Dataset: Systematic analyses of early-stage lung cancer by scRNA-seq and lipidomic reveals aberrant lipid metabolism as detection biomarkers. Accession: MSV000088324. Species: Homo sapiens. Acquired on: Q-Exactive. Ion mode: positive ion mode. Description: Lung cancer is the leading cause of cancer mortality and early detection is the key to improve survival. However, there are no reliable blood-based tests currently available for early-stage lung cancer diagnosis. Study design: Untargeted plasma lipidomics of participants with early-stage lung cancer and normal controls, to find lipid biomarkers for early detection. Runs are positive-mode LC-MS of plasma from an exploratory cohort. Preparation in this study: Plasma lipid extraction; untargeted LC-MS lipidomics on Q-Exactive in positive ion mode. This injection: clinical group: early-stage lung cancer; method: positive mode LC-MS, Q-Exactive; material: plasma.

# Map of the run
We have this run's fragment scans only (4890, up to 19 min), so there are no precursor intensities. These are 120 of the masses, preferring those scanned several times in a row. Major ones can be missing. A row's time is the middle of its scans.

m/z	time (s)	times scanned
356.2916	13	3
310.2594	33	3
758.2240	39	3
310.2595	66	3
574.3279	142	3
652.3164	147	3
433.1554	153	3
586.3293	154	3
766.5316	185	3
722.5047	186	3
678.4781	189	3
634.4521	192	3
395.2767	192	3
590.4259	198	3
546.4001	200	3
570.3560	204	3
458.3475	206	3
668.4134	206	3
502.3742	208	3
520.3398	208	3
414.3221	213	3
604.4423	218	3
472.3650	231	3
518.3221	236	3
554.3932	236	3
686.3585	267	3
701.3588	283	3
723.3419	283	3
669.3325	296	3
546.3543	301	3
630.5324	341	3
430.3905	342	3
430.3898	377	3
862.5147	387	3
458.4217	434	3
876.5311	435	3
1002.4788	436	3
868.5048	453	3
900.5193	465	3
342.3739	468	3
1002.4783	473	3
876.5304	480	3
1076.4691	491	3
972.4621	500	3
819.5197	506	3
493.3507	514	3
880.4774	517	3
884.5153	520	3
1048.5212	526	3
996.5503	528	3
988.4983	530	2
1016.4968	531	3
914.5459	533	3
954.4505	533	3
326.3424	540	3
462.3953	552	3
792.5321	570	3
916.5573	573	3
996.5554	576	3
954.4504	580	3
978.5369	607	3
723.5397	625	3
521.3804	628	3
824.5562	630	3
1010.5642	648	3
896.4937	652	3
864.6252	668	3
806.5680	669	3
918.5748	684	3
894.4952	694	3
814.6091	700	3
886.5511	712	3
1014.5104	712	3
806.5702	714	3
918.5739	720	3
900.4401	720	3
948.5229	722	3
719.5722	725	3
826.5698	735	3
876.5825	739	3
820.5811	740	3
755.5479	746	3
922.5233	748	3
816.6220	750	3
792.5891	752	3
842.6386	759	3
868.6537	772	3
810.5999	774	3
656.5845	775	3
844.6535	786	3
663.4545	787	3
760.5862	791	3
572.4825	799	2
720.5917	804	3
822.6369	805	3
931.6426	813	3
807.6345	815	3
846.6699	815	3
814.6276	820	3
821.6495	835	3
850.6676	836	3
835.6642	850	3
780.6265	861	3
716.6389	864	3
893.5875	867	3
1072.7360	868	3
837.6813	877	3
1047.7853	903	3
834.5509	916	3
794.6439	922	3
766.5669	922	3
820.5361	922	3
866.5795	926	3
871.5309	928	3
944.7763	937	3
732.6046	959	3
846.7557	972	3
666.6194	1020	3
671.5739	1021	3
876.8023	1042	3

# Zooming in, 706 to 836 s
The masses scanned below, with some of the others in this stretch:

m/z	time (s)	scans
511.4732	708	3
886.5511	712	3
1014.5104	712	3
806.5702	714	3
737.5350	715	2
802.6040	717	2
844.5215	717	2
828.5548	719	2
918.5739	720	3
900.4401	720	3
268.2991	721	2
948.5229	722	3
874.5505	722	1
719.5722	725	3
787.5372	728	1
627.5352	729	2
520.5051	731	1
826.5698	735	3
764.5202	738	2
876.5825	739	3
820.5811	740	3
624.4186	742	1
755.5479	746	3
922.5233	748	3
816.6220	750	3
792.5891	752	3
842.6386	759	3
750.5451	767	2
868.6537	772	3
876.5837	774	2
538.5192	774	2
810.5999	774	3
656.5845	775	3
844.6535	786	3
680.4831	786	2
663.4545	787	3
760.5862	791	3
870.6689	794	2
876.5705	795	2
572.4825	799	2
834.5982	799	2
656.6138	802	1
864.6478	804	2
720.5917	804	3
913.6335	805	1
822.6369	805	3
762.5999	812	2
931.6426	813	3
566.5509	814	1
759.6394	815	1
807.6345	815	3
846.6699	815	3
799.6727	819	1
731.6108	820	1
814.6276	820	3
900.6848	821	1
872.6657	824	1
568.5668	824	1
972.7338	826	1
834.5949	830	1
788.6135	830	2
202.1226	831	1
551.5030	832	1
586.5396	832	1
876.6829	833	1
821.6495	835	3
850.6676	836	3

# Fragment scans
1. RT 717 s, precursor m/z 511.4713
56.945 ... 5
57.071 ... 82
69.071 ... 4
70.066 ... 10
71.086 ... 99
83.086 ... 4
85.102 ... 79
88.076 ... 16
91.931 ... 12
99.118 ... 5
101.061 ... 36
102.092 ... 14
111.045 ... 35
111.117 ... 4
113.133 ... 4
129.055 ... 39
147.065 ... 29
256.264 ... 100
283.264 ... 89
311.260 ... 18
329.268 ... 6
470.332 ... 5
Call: Fragments with one fitting formula: 99.118 C7H15+, 88.076 C4H10NO+, 85.102 C6H13+, 71.086 C5H11+, 70.066 C4H8N+, 57.071 C4H9+.

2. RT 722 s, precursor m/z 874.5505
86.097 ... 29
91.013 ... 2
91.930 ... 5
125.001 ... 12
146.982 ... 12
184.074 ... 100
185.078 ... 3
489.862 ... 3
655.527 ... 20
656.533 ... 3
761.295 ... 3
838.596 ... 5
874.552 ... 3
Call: Best ion formula, uncertain: C47H82NNaO10P+. This ion alone may not settle the call.
Peaks:
  86.097 C5H12N+
  146.982 C2H5NaO4P+
  874.552 precursor

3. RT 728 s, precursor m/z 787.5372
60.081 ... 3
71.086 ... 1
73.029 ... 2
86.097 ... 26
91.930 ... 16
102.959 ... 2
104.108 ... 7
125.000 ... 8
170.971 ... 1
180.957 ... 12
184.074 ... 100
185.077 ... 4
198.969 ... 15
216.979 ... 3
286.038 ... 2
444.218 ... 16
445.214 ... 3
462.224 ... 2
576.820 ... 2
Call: Fragments with one fitting formula: 104.108 C5H14NO+, 86.097 C5H12N+.

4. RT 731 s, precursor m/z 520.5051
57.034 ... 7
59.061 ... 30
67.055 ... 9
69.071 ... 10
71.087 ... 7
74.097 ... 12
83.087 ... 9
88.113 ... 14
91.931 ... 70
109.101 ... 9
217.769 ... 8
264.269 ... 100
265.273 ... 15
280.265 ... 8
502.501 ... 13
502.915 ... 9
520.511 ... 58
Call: Best ion formula, uncertain: C34H66NO2+. This scan alone may not settle the call.
Peaks:
  57.034 C3H5O+
  67.055 C5H7+
  69.071 C5H9+
  71.087 C5H11+
  74.097 C4H12N+
  83.087 C6H11+
  88.113 C5H14N+
  109.101 C8H13+
  264.269 C18H34N+
  280.265 C18H34NO+
  502.501 C34H64NO+
  520.511 precursor

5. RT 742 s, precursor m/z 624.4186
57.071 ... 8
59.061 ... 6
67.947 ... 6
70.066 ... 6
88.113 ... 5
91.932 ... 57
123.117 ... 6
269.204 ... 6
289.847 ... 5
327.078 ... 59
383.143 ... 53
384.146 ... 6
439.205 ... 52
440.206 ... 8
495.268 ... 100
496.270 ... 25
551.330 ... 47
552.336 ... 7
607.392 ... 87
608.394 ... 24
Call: Best ion formula, uncertain: C38H59NO4P+.
Possible structures for C38H55O4P [M+NH4]+ (probability):
  17% CC(C)(C)c1ccc(OP(=O)(Oc2ccc(C(C)(C)C)cc2C(C)(C)C)Oc2ccc(C(C)(C)C)cc2C(C)(C)C)cc1 (in silico)
  83% not listed
Peaks:
  57.071 C4H9+
  123.117 C9H15+
  327.078 C18H16O4P+
  383.143 C22H24O4P+
  439.205 C26H32O4P+
  495.268 C30H40O4P+
  551.330 C34H48O4P+
  607.392 C38H56O4P+

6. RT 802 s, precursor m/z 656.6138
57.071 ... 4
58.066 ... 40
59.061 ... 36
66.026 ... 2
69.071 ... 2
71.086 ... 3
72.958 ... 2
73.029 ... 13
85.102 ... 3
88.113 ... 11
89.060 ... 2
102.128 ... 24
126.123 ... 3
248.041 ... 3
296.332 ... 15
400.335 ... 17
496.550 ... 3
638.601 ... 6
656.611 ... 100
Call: Fragments with one fitting formula: 102.128 C6H16N+, 89.060 C4H9O2+, 88.113 C5H14N+, 85.102 C6H13+, 73.029 C3H5O2+, 71.086 C5H11+, 69.071 C5H9+, 59.061 C2H7N2+, 58.066 C3H8N+, 57.071 C4H9+. Ranked ion formulas (unconfirmed): C42H78N3O2+, score 0.42.

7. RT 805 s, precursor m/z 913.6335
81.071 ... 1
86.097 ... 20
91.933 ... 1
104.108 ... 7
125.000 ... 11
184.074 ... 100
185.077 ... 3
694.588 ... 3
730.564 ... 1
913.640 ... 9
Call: Fragments with one fitting formula: 104.108 C5H14NO+, 86.097 C5H12N+.

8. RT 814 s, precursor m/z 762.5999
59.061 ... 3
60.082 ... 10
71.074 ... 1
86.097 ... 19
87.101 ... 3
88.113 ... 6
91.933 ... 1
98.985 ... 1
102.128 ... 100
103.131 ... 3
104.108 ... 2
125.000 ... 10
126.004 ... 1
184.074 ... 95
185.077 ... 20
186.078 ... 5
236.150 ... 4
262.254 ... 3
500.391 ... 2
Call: phosphatidylcholine; PC 34:0; C42H84NO8P; [M+H]+.
Peaks:
  60.082 C3H10N+
  86.097 C5H12N+
  88.113 C5H14N+
  102.128 C6H16N+
  125.000 C2H6O4P+
  184.074 C5H15NO4P+

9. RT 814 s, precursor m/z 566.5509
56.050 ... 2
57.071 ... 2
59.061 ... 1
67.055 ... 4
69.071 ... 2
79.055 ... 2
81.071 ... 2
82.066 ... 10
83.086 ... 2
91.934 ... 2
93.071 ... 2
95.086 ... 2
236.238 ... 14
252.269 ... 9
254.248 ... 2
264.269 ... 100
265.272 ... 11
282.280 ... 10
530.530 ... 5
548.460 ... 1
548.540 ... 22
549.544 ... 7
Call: ceramide; Cer 18:1;O2/18:0; C36H71NO3; [M+H]+.
Peaks:
  82.066 C5H8N+
  236.238 C16H30N+
  252.269 C17H34N+
  264.269 C18H34N+
  282.280 C18H36NO+
  530.530 C36H68NO+
  548.540 C36H70NO2+

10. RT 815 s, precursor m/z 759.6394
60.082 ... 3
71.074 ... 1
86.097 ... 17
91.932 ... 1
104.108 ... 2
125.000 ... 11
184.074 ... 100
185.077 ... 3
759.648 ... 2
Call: SM 38:1;O2, C43H87N2O6P, [M+H]+; sphingomyelin by its class-specific fragments.
Peaks:
  86.097 C5H12N+
  125.000 C2H6O4P+
  184.074 C5H15NO4P+
  759.648 precursor

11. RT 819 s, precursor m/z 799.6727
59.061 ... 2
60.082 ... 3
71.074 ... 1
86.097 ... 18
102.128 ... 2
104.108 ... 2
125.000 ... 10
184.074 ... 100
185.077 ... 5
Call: Fragments are those of a sphingomyelin. Mass fits SM 41:2;O2, C46H91N2O6P, as [M+H]+. Sum composition; the individual chains are not resolved.
Peaks:
  86.097 C5H12N+
  125.000 C2H6O4P+
  184.074 C5H15NO4P+

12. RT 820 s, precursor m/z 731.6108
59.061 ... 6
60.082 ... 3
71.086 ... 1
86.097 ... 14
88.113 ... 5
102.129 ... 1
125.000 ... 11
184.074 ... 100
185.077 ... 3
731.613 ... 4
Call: Fragments are those of a sphingomyelin. Mass fits SM 36:1;O2, C41H83N2O6P, as [M+H]+.
Peaks:
  59.061 C2H7N2+
  86.097 C5H12N+
  88.113 C5H14N+
  125.000 C2H6O4P+
  184.074 C5H15NO4P+
  731.613 precursor

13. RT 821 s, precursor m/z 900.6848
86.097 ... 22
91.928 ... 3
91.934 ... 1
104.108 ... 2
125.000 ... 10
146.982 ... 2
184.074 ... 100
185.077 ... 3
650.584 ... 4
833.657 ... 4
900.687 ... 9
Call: Ion formula C54H95NO7P+; adduct and structure open. Class: Glycerophospholipids.
Peaks:
  86.097 C5H12N+
  125.000 C2H6O4P+
  184.074 C5H15NO4P+
  900.687 precursor

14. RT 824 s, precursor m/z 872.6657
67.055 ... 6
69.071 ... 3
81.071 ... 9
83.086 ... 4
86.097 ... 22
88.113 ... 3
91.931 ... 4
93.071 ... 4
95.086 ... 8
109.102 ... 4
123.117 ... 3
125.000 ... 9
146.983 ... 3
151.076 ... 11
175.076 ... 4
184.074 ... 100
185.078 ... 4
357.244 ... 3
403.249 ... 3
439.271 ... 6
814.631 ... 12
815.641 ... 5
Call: Fragments with one fitting formula: 95.086 C7H11+, 86.097 C5H12N+, 81.071 C6H9+, 67.055 C5H7+.

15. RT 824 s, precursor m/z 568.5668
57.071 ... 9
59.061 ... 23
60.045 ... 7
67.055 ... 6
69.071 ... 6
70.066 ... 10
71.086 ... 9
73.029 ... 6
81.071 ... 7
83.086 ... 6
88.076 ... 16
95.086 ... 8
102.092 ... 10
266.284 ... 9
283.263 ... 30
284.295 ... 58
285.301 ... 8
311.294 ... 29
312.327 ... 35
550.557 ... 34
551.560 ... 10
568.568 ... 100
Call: Likely formula C36H73NO3 ([M+H]+, ion C36H74NO3+).
Peaks:
  57.071 C4H9+
  60.045 C2H6NO+
  67.055 C5H7+
  69.071 C5H9+
  70.066 C4H8N+
  71.086 C5H11+
  73.029 C3H5O2+
  81.071 C6H9+
  83.086 C6H11+
  88.076 C4H10NO+
  95.086 C7H11+
  102.092 C5H12NO+
  266.284 C18H36N+
  283.263 C18H35O2+
  284.295 C18H38NO+
  311.294 C20H39O2+
  312.327 C20H42NO+
  550.557 C36H72NO2+
  568.568 precursor

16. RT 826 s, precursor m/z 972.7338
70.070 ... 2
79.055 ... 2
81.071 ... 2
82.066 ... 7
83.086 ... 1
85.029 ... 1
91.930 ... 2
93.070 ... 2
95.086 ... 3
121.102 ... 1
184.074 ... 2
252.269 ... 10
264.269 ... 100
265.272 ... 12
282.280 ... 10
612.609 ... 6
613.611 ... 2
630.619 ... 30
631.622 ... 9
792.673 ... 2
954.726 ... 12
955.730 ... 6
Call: Likely formula C54H101NO13 ([M+H]+, ion C54H102NO13+). Class: Sphingolipids.
Peaks:
  82.066 C5H8N+
  252.269 C17H34N+
  264.269 C18H34N+
  282.280 C18H36NO+
  612.609 C42H78NO+
  630.619 C42H80NO2+
  954.726 C54H100NO12+

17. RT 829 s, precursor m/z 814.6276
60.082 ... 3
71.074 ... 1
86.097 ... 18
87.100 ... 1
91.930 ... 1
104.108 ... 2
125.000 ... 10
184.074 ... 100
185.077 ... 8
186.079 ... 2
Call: Likely formula C46H88NO8P ([M+H]+, ion C46H89NO8P+). Class: Glycerophospholipids.
Peaks:
  86.097 C5H12N+
  125.000 C2H6O4P+
  184.074 C5H15NO4P+

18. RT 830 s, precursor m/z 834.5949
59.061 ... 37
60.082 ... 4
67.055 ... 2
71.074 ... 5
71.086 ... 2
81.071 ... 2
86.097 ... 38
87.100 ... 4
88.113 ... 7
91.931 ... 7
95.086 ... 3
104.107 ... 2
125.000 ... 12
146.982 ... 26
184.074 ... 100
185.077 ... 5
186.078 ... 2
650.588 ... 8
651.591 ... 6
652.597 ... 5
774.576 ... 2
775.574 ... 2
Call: [M+H]+ of PC 40:6, C48H84NO8P.
Peaks:
  60.082 C3H10N+
  86.097 C5H12N+
  88.113 C5H14N+
  125.000 C2H6O4P+
  184.074 C5H15NO4P+

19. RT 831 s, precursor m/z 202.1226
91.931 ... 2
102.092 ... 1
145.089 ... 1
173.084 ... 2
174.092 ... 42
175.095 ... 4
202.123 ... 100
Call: Ion formula C13H16NO+; adduct and structure open.
Peaks:
  174.092 C11H12NO+
  202.123 precursor

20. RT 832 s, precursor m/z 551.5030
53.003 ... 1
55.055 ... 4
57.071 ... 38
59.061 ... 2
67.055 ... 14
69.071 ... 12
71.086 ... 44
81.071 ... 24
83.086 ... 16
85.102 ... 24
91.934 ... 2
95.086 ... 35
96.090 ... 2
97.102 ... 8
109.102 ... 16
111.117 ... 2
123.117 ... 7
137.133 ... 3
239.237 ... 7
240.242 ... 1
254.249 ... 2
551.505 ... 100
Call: Ion formula C35H67O4+; adduct and structure open. Class: Glycerolipids.
Peaks:
  55.055 C4H7+
  57.071 C4H9+
  67.055 C5H7+
  69.071 C5H9+
  71.086 C5H11+
  81.071 C6H9+
  83.086 C6H11+
  85.102 C6H13+
  95.086 C7H11+
  97.102 C7H13+
  109.102 C8H13+
  111.117 C8H15+
  123.117 C9H15+
  137.133 C10H17+
  239.237 C16H31O+
  551.505 precursor

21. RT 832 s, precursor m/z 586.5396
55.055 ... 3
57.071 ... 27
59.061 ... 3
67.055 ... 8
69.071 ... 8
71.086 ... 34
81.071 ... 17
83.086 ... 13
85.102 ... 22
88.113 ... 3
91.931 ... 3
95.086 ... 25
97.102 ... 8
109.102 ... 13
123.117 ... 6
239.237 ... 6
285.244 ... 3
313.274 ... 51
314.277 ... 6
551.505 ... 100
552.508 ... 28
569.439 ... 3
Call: DG 16:0_16:0, C35H68O5, [M+NH4]+; diacylglycerol by its class-specific fragments.
Peaks:
  57.071 C4H9+
  67.055 C5H7+
  69.071 C5H9+
  71.086 C5H11+
  81.071 C6H9+
  83.086 C6H11+
  85.102 C6H13+
  95.086 C7H11+
  97.102 C7H13+
  109.102 C8H13+
  123.117 C9H15+
  239.237 C16H31O+
  313.274 C19H37O3+
  551.505 C35H67O4+

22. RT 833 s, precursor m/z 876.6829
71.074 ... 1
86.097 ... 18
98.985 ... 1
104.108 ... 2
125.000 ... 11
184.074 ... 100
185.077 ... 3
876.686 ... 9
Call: [M+H]+ of PC O-44:6, C52H94NO7P (rule-based lipid annotation).
Peaks:
  86.097 C5H12N+
  125.000 C2H6O4P+
  184.074 C5H15NO4P+
  876.686 precursor

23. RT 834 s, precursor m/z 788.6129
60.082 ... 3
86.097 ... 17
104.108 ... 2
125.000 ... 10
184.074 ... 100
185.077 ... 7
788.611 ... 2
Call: Lipid: PC 36:1 (C44H86NO8P, [M+H]+).
Peaks:
  86.097 C5H12N+
  125.000 C2H6O4P+
  184.074 C5H15NO4P+
  788.611 precursor

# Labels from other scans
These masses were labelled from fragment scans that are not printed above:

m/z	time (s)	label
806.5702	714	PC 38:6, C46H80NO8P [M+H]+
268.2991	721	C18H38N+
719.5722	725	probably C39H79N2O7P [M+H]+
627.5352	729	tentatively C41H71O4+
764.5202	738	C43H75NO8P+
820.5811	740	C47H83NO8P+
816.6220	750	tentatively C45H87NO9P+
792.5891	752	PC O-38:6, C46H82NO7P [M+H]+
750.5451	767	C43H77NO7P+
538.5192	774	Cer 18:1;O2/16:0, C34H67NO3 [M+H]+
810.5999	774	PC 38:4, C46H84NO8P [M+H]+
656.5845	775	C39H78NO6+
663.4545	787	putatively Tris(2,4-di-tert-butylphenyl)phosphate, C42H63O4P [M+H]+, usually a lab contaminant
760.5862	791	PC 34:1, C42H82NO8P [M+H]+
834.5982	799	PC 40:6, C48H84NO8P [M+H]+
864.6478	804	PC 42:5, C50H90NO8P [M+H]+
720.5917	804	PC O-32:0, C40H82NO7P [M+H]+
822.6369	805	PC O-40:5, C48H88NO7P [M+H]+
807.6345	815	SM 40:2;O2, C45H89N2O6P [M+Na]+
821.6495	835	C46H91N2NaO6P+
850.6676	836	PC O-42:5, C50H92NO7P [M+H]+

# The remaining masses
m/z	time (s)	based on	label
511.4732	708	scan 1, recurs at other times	unknown (perhaps background, or a peak's tail)
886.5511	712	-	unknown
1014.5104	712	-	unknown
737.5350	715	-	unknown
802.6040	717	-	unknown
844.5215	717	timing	probably [M+K]+ of the molecule that gives 806.5702 (PC 38:6)
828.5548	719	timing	probably [M+Na]+ of the molecule that gives 806.5702 (PC 38:6)
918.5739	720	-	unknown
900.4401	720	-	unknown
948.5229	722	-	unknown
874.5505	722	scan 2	tentatively C47H82NNaO10P+
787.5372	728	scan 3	unknown
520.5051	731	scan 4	tentatively C34H66NO2+
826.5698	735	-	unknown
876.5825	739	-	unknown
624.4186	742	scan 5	tentatively C38H59NO4P+
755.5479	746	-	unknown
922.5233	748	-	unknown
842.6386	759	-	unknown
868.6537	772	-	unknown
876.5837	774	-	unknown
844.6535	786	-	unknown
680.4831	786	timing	probably [M+NH4]+ of the molecule that gives 663.4545 (putatively Tris(2,4-di-tert-butylphenyl)phosphate), usually a lab contaminant
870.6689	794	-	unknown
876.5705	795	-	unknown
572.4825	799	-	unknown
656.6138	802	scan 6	unknown
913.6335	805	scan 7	unknown
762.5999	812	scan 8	PC 34:0, C42H84NO8P [M+H]+
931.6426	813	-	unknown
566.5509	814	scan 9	Cer 18:1;O2/18:0, C36H71NO3 [M+H]+
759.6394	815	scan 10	SM 38:1;O2, C43H87N2O6P [M+H]+
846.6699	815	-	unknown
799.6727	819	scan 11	SM 41:2;O2, C46H91N2O6P [M+H]+
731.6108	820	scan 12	SM 36:1;O2, C41H83N2O6P [M+H]+
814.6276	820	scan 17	probably C46H88NO8P [M+H]+
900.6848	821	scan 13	C54H95NO7P+
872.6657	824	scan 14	unknown
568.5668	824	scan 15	probably C36H73NO3 [M+H]+
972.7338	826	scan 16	probably C54H101NO13 [M+H]+
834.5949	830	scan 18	PC 40:6, C48H84NO8P [M+H]+
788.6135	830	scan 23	PC 36:1, C44H86NO8P [M+H]+
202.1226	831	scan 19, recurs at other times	C13H16NO+ (perhaps background, or a peak's tail)
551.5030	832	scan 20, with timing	probably [M+H-H2O]+ of the molecule that gives 586.5396 (DG 16:0_16:0)
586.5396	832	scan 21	DG 16:0_16:0, C35H68O5 [M+NH4]+
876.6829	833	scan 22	PC O-44:6, C52H94NO7P [M+H]+

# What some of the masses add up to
- At 714 s, 3 masses probably come from one molecule, PC 38:6 (C46H80NO8P): 806.5702 [M+H]+, 828.5548 [M+Na]+ and 844.5215 [M+K]+.
- At 787 s, 2 masses probably come from one molecule, putatively Tris(2,4-di-tert-butylphenyl)phosphate (C42H63O4P), usually a lab contaminant: 663.4545 [M+H]+ and 680.4831 [M+NH4]+.
- At 832 s, 2 masses probably come from one molecule, DG 16:0_16:0 (C35H68O5): 586.5396 [M+NH4]+ and 551.5030 [M+H-H2O]+.